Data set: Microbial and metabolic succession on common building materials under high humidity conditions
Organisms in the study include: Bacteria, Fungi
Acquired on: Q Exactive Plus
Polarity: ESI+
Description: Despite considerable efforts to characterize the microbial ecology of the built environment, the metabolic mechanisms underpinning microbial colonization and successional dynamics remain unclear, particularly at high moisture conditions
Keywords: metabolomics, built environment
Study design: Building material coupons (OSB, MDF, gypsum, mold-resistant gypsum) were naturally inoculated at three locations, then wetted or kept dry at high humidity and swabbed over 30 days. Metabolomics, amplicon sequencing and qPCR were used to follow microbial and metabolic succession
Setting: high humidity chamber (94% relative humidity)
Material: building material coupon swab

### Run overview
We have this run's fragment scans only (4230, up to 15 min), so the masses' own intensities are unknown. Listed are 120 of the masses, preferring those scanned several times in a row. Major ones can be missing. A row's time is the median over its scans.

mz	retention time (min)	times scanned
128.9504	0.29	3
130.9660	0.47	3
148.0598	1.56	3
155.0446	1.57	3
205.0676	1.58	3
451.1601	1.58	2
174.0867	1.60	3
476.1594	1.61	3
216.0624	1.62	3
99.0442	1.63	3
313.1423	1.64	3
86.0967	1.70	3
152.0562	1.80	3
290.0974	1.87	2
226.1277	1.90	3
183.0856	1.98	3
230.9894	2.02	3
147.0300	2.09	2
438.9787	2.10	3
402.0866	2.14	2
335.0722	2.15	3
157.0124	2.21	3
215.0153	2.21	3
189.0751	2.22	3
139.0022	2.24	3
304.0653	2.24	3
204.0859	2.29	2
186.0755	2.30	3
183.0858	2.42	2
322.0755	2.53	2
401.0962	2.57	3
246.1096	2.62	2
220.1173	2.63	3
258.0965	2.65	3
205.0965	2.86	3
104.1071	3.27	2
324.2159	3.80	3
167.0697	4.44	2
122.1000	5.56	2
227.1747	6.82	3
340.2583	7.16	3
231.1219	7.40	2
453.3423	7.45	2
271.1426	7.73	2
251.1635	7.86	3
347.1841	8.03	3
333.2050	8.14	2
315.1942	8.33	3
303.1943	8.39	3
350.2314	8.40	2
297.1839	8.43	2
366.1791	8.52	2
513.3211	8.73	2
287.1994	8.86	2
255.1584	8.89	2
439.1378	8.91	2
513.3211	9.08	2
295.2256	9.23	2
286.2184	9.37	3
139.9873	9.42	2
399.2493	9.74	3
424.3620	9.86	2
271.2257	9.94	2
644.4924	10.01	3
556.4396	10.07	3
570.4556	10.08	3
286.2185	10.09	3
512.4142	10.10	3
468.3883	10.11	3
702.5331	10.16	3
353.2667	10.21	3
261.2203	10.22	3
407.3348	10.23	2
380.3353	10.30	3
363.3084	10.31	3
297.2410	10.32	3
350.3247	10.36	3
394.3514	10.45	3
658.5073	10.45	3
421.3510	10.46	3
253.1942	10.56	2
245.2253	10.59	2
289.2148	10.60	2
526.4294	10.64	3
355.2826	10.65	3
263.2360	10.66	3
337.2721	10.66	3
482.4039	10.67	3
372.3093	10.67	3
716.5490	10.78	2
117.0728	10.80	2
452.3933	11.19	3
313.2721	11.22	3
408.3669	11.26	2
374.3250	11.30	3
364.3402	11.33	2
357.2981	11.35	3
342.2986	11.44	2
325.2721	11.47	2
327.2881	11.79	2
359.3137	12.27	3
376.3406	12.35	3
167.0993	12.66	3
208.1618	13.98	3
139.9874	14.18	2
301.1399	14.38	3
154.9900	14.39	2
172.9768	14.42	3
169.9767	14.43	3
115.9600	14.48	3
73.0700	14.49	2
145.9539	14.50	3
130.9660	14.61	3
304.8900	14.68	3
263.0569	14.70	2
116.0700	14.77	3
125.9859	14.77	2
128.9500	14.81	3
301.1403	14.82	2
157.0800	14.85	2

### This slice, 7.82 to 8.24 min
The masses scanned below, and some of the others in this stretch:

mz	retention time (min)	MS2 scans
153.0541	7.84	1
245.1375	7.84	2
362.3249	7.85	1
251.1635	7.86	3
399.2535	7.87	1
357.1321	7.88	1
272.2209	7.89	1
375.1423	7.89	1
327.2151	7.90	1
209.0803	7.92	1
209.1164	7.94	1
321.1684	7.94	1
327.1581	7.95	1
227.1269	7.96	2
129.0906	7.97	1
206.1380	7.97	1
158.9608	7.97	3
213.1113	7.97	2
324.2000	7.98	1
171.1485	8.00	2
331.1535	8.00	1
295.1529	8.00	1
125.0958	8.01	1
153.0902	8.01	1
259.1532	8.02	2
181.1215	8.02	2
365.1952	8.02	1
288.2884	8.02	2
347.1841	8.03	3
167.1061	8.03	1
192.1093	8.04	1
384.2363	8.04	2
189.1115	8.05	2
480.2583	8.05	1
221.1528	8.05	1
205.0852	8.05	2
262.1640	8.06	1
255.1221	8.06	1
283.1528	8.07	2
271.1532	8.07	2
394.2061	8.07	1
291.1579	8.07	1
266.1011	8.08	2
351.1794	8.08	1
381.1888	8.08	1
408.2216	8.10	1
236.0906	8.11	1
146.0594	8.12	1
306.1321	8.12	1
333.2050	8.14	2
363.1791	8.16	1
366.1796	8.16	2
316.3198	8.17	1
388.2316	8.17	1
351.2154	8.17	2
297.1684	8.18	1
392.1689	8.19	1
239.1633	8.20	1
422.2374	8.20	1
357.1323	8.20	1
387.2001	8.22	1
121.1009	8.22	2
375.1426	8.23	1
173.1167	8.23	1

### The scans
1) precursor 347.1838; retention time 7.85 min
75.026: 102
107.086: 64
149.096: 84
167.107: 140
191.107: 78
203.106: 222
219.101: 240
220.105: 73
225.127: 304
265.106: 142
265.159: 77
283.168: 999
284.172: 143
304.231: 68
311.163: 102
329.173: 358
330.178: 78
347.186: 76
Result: The ion is C20H27O5+. (p = 1.00).
Chance of each structure for C20H26O5 [M+H]+: CC(CO)c1ccc2c(c1)C(=O)CC1C(C)(C(=O)O)CCC(O)C21C 0.11; CC(O)(CO)c1ccc2c(c1)C(=O)CC1C(C)(C(=O)O)CCCC21C 0.04; not listed 0.85

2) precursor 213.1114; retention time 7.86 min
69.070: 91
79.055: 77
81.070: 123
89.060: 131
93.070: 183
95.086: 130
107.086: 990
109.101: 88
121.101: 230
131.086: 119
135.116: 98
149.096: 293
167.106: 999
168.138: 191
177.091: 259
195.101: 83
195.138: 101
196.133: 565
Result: Likely formula C11H16O4 ([M+H]+, ion C11H17O4+). (p = 0.99)

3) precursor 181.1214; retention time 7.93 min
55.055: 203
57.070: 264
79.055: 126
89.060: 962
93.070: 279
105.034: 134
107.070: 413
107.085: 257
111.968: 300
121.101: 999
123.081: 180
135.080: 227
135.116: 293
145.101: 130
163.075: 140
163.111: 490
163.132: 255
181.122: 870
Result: The ion is C11H17O2+. (p = 1.00)

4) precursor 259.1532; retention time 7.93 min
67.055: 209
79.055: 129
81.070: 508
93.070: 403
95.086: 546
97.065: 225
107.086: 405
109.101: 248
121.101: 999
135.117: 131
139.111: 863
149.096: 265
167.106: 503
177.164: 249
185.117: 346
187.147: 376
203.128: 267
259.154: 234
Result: Best ion formula, uncertain: C13H23O5+. (p = 0.88).
Chance of each structure for C13H22O5 [M+H]+: 10-(oxiran-2-ylmethoxy)-10-oxodecanoic acid, O=C(O)CCCCCCCCC(=O)OCC1CO1 0.24; not listed 0.76

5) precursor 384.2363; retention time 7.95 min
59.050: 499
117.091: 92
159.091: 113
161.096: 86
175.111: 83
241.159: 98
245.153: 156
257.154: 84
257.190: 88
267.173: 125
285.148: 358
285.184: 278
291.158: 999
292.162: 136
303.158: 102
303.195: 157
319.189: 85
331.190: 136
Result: Likely formula C20H30O6 ([M+NH4]+, ion C20H34NO6+). (p = 0.94)

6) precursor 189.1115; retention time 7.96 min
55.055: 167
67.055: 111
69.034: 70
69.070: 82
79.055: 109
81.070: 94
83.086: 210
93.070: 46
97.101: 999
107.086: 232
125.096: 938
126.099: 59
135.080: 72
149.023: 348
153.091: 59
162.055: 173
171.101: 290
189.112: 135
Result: Level 2: Azelaic acid | C9H16O4 | [M+H]+ | O=C(O)CCCCCCCC(=O)O. (Lipids and lipid-like molecules / Fatty Acyls)

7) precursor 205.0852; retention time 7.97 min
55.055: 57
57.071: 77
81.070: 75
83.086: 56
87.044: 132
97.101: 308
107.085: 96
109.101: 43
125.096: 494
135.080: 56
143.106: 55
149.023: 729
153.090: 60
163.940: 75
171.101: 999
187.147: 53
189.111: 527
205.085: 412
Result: The ion is C12H13O3+.

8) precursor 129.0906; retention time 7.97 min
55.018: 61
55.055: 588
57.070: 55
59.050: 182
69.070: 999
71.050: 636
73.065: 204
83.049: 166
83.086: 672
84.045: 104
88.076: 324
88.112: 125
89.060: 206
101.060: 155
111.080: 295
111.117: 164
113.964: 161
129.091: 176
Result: Likely formula C7H12O2 ([M+H]+, ion C7H13O2+). (p = 0.91)

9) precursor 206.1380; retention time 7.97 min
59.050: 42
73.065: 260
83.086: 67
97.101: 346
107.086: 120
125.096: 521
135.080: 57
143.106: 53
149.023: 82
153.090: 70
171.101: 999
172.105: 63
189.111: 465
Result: Elutes with scan 6, and together they fit one molecule, C9H16O4, as [M+H]+ there and [M+NH4]+ here. So this ion is probably C9H20NO4+.
Chance of each structure for C9H16O4 [M+NH4]+: Azelaic acid, O=C(O)CCCCCCCC(=O)O 0.36; not listed 0.64

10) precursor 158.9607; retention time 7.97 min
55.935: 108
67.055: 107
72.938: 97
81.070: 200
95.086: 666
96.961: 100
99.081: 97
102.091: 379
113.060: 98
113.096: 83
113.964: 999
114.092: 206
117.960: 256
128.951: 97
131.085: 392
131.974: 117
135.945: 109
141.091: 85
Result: Likely iron adduct ion: FeC3H5NO3+. (p = 0.97)

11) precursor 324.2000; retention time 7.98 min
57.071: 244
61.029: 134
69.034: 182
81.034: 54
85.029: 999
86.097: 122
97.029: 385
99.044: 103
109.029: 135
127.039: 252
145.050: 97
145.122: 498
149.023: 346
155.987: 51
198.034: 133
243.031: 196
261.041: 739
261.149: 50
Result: Low-mass fragments fit 109.029 C6H5O2+, 97.029 C5H5O2+, 85.029 C4H5O2+, 69.034 C4H5O+, 61.029 C2H5O2+.

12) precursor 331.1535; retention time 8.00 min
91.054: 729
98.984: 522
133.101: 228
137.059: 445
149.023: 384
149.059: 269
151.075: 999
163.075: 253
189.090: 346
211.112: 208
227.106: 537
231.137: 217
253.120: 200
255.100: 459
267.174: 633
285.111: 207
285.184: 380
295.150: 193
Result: Likely formula C19H22O5 ([M+H]+, ion C19H23O5+). (p = 0.89)

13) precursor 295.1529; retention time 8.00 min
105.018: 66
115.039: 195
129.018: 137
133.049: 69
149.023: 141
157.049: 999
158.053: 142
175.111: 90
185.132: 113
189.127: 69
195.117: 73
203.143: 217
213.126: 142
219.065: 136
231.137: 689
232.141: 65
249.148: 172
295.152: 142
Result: The ion is C16H23O5+. (p = 0.93)

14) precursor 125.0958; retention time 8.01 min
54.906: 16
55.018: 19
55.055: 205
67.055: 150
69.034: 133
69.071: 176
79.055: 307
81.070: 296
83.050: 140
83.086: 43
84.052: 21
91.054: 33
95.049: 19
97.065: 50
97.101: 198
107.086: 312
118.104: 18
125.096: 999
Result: The ion is C8H13O+. May be an in-source fragment. (p = 1.00)

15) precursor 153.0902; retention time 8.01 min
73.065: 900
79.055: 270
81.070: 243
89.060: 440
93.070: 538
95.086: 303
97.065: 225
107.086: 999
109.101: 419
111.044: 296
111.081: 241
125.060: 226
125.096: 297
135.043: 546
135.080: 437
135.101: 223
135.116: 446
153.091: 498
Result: Comes out with scan 6, and together they fit one molecule, C9H16O4, as [M+H]+ there and [M+H-2H2O]+ here. That would make the ion C9H13O2+.

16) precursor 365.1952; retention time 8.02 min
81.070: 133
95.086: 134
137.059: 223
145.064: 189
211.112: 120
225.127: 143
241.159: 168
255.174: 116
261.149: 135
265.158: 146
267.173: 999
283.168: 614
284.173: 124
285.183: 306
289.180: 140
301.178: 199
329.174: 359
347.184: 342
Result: Likely formula C20H28O6 ([M+H]+, ion C20H29O6+). (p = 0.92)

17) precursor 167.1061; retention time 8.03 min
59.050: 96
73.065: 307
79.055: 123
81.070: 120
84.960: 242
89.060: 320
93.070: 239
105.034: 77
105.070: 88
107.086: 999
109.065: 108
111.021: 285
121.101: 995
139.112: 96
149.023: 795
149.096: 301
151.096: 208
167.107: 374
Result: Likely formula C10H14O2 ([M+H]+, ion C10H15O2+). (p = 0.79).
Chance of each structure for C10H14O2 [M+H]+: C=C(C)C1CC(=O)C2(C)OC2C1 0.18; Nepetalactone, CC1=COC(=O)C2C(C)CCC12 0.11; Wine lactone, CC1=CC2OC(=O)C(C)C2CC1 0.07; not listed 0.64

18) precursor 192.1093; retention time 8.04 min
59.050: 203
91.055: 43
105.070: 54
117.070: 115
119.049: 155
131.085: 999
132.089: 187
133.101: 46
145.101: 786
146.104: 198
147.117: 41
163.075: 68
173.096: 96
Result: The ion is C12H15O2+. The selected precursor is its M+1 isotope peak. (p = 0.95)

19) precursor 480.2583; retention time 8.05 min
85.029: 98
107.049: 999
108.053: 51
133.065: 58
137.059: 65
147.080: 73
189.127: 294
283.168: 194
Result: 2-[1,7-bis(4-hydroxyphenyl)heptan-3-yloxy]-6-(hydroxymethyl)oxane-3,4,5-triol, C25H34O8, [M+NH4]+, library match (level 2). SMILES C(CCC(CCc1ccc(O)cc1)OC1OC(CO)C(O)C(O)C1O)Cc1ccc(O)cc1 A positional isomer or stereoisomer could give the same spectrum. (Diarylheptanoids)

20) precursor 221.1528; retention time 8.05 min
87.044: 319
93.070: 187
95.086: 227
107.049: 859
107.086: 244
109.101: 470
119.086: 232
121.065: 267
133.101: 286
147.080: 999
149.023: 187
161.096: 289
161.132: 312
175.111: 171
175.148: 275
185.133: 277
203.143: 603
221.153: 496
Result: The ion is C14H21O2+. (p = 1.00)

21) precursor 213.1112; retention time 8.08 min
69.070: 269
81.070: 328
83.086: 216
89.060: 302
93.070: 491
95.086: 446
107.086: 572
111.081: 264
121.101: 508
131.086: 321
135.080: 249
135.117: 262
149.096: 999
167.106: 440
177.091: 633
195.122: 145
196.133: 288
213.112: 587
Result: The ion is C11H17O4+. (p = 1.00)

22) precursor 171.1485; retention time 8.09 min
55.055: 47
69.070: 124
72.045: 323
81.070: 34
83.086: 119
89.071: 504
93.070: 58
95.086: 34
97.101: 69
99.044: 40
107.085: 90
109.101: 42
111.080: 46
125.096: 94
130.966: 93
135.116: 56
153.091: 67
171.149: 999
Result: Tentatively 3-Cyclohexyl-1,1-dimethylurea, CN(C)C(=O)NC1CCCCC1 (C9H18N2O, [M+H]+). (p = 0.58).
Chance of each structure for C9H18N2O [M+H]+: 3-Cyclohexyl-1,1-dimethylurea, CN(C)C(=O)NC1CCCCC1 0.58; not listed 0.42

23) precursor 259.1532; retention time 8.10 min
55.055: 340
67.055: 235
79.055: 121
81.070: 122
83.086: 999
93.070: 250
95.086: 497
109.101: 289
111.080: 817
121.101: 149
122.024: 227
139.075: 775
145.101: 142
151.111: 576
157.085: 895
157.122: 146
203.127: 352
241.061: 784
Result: Likely formula C13H22O5 ([M+H]+, ion C13H23O5+). (p = 0.88)

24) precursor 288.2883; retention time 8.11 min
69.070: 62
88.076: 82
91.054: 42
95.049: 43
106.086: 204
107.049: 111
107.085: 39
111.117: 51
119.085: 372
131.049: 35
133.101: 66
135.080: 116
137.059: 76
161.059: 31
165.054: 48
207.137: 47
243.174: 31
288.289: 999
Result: Best ion formula, uncertain: C17H38NO2+.

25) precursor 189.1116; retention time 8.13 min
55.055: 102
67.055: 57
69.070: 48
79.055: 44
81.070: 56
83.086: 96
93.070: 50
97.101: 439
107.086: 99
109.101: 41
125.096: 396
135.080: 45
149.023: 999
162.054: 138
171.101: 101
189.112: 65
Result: Tentatively Azelaic acid, O=C(O)CCCCCCCC(=O)O (C9H16O4, [M+H]+). Much of the strong signal is not assigned to this ion.

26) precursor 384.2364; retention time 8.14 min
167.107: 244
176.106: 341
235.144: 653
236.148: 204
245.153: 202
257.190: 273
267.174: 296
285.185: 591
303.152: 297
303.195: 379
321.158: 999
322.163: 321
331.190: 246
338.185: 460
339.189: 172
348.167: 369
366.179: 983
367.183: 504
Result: Best ion formula, uncertain: C20H34NO6+.

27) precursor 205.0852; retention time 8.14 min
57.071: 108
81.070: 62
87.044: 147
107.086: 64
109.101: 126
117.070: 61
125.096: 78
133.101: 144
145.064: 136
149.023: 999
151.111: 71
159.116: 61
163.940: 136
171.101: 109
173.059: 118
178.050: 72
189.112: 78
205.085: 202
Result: The ion is C12H13O3+. (p = 1.00)

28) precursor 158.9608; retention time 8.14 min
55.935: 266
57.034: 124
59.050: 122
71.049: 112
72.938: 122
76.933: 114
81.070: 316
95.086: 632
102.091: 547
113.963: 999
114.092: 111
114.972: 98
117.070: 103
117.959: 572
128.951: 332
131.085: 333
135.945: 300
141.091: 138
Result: Likely iron adduct ion: FeC3H5NO3+. (p = 0.97)

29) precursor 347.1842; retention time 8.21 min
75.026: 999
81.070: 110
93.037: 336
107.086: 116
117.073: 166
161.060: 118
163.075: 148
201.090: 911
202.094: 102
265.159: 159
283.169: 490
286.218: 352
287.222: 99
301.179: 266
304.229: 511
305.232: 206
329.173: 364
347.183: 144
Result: Elutes with scan 16, and the two masses fit one molecule, C20H28O6, as [M+H]+ there and [M+H-H2O]+ here. The ion is then C20H27O5+.

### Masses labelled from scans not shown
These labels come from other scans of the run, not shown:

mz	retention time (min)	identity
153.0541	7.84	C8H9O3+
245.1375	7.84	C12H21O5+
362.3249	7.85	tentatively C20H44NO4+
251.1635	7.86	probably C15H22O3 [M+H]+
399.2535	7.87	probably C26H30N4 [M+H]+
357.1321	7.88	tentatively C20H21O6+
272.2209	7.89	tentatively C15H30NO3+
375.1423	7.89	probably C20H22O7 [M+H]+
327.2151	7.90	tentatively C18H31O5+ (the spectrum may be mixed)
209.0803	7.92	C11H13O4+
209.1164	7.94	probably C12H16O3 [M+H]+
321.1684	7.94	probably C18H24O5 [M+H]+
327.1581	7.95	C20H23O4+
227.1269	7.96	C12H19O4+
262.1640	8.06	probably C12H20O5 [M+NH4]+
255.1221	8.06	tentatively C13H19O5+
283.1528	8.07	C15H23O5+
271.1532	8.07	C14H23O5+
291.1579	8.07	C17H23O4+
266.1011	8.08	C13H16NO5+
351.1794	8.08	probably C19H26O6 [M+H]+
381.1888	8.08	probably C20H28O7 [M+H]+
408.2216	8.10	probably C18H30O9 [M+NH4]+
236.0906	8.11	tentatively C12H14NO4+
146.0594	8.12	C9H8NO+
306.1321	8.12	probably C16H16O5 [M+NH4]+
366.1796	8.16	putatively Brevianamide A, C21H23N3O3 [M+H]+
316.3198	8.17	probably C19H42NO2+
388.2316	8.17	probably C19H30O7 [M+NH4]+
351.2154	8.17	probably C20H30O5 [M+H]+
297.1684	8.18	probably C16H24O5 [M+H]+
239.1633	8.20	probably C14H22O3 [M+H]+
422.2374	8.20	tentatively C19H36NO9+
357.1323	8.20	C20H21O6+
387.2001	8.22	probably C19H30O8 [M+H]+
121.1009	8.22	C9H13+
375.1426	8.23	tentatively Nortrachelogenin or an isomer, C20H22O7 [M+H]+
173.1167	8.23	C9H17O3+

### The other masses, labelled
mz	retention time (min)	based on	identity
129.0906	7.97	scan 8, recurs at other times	probably C7H12O2 [M+H]+ (perhaps background, or a peak's tail)
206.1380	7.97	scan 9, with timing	probably [M+NH4]+ of the molecule that gives 189.1115 (putatively Azelaic acid)
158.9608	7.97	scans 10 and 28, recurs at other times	probably an iron adduct ion (perhaps background, or a peak's tail)
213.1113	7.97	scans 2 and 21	probably C11H16O4 [M+H]+
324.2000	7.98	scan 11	not assigned
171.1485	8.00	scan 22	tentatively 3-Cyclohexyl-1,1-dimethylurea, C9H18N2O [M+H]+
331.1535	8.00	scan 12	probably C19H22O5 [M+H]+
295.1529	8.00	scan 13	C16H23O5+
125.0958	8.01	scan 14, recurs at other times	C8H13O+ (perhaps background, or a peak's tail)
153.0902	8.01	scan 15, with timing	probably [M+H-2H2O]+ of the molecule that gives 189.1115 (putatively Azelaic acid)
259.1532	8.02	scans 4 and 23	probably C13H22O5 [M+H]+
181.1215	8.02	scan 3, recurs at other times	C11H17O2+ (perhaps background, or a peak's tail)
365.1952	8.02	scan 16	probably C20H28O6 [M+H]+
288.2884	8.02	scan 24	tentatively C17H38NO2+
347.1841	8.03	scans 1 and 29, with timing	probably [M+H-H2O]+ of the molecule that gives 365.1952 (C20H28O6)
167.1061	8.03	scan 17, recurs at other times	probably C10H14O2 [M+H]+ (perhaps background, or a peak's tail)
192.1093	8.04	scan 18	perhaps an isotope peak of C12H15O2+
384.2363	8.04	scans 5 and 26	probably C20H30O6 [M+NH4]+
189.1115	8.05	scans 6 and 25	putatively Azelaic acid, C9H16O4 [M+H]+
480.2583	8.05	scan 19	putatively 2-[1,7-bis(4-hydroxyphenyl)heptan-3-yloxy]-6-(hydroxymethyl)oxane-3,4,5-triol or an isomer, C25H34O8 [M+NH4]+
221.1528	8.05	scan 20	C14H21O2+
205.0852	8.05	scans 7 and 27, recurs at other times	probably C12H13O3+ (perhaps background, or a peak's tail)
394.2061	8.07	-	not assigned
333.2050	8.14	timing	probably [M+H-H2O]+ of the molecule that gives 351.2154 (C20H30O5)
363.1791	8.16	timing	probably [M+H-H2O]+ of the molecule that gives 381.1888 (C20H28O7)
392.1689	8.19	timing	probably [M+NH4]+ of the molecule that gives 375.1426 (tentatively Nortrachelogenin or an isomer)

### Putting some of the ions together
- At 8.02 min, 2 masses probably come from one molecule, C20H28O6: 365.1952 [M+H]+ and 347.1841 [M+H-H2O]+.
- At 8.05 min, 3 masses probably come from one molecule, putatively Azelaic acid (C9H16O4): 189.1115 [M+H]+, 206.1380 [M+NH4]+ and 153.0902 [M+H-2H2O]+.
- At 8.08 min, 2 masses probably come from one molecule, C20H28O7: 381.1888 [M+H]+ and 363.1791 [M+H-H2O]+.
- At 8.17 min, 2 masses probably come from one molecule, C20H30O5: 351.2154 [M+H]+ and 333.2050 [M+H-H2O]+.
- At 8.23 min, 2 masses probably come from one molecule, tentatively Nortrachelogenin or an isomer (C20H22O7): 375.1426 [M+H]+ and 392.1689 [M+NH4]+.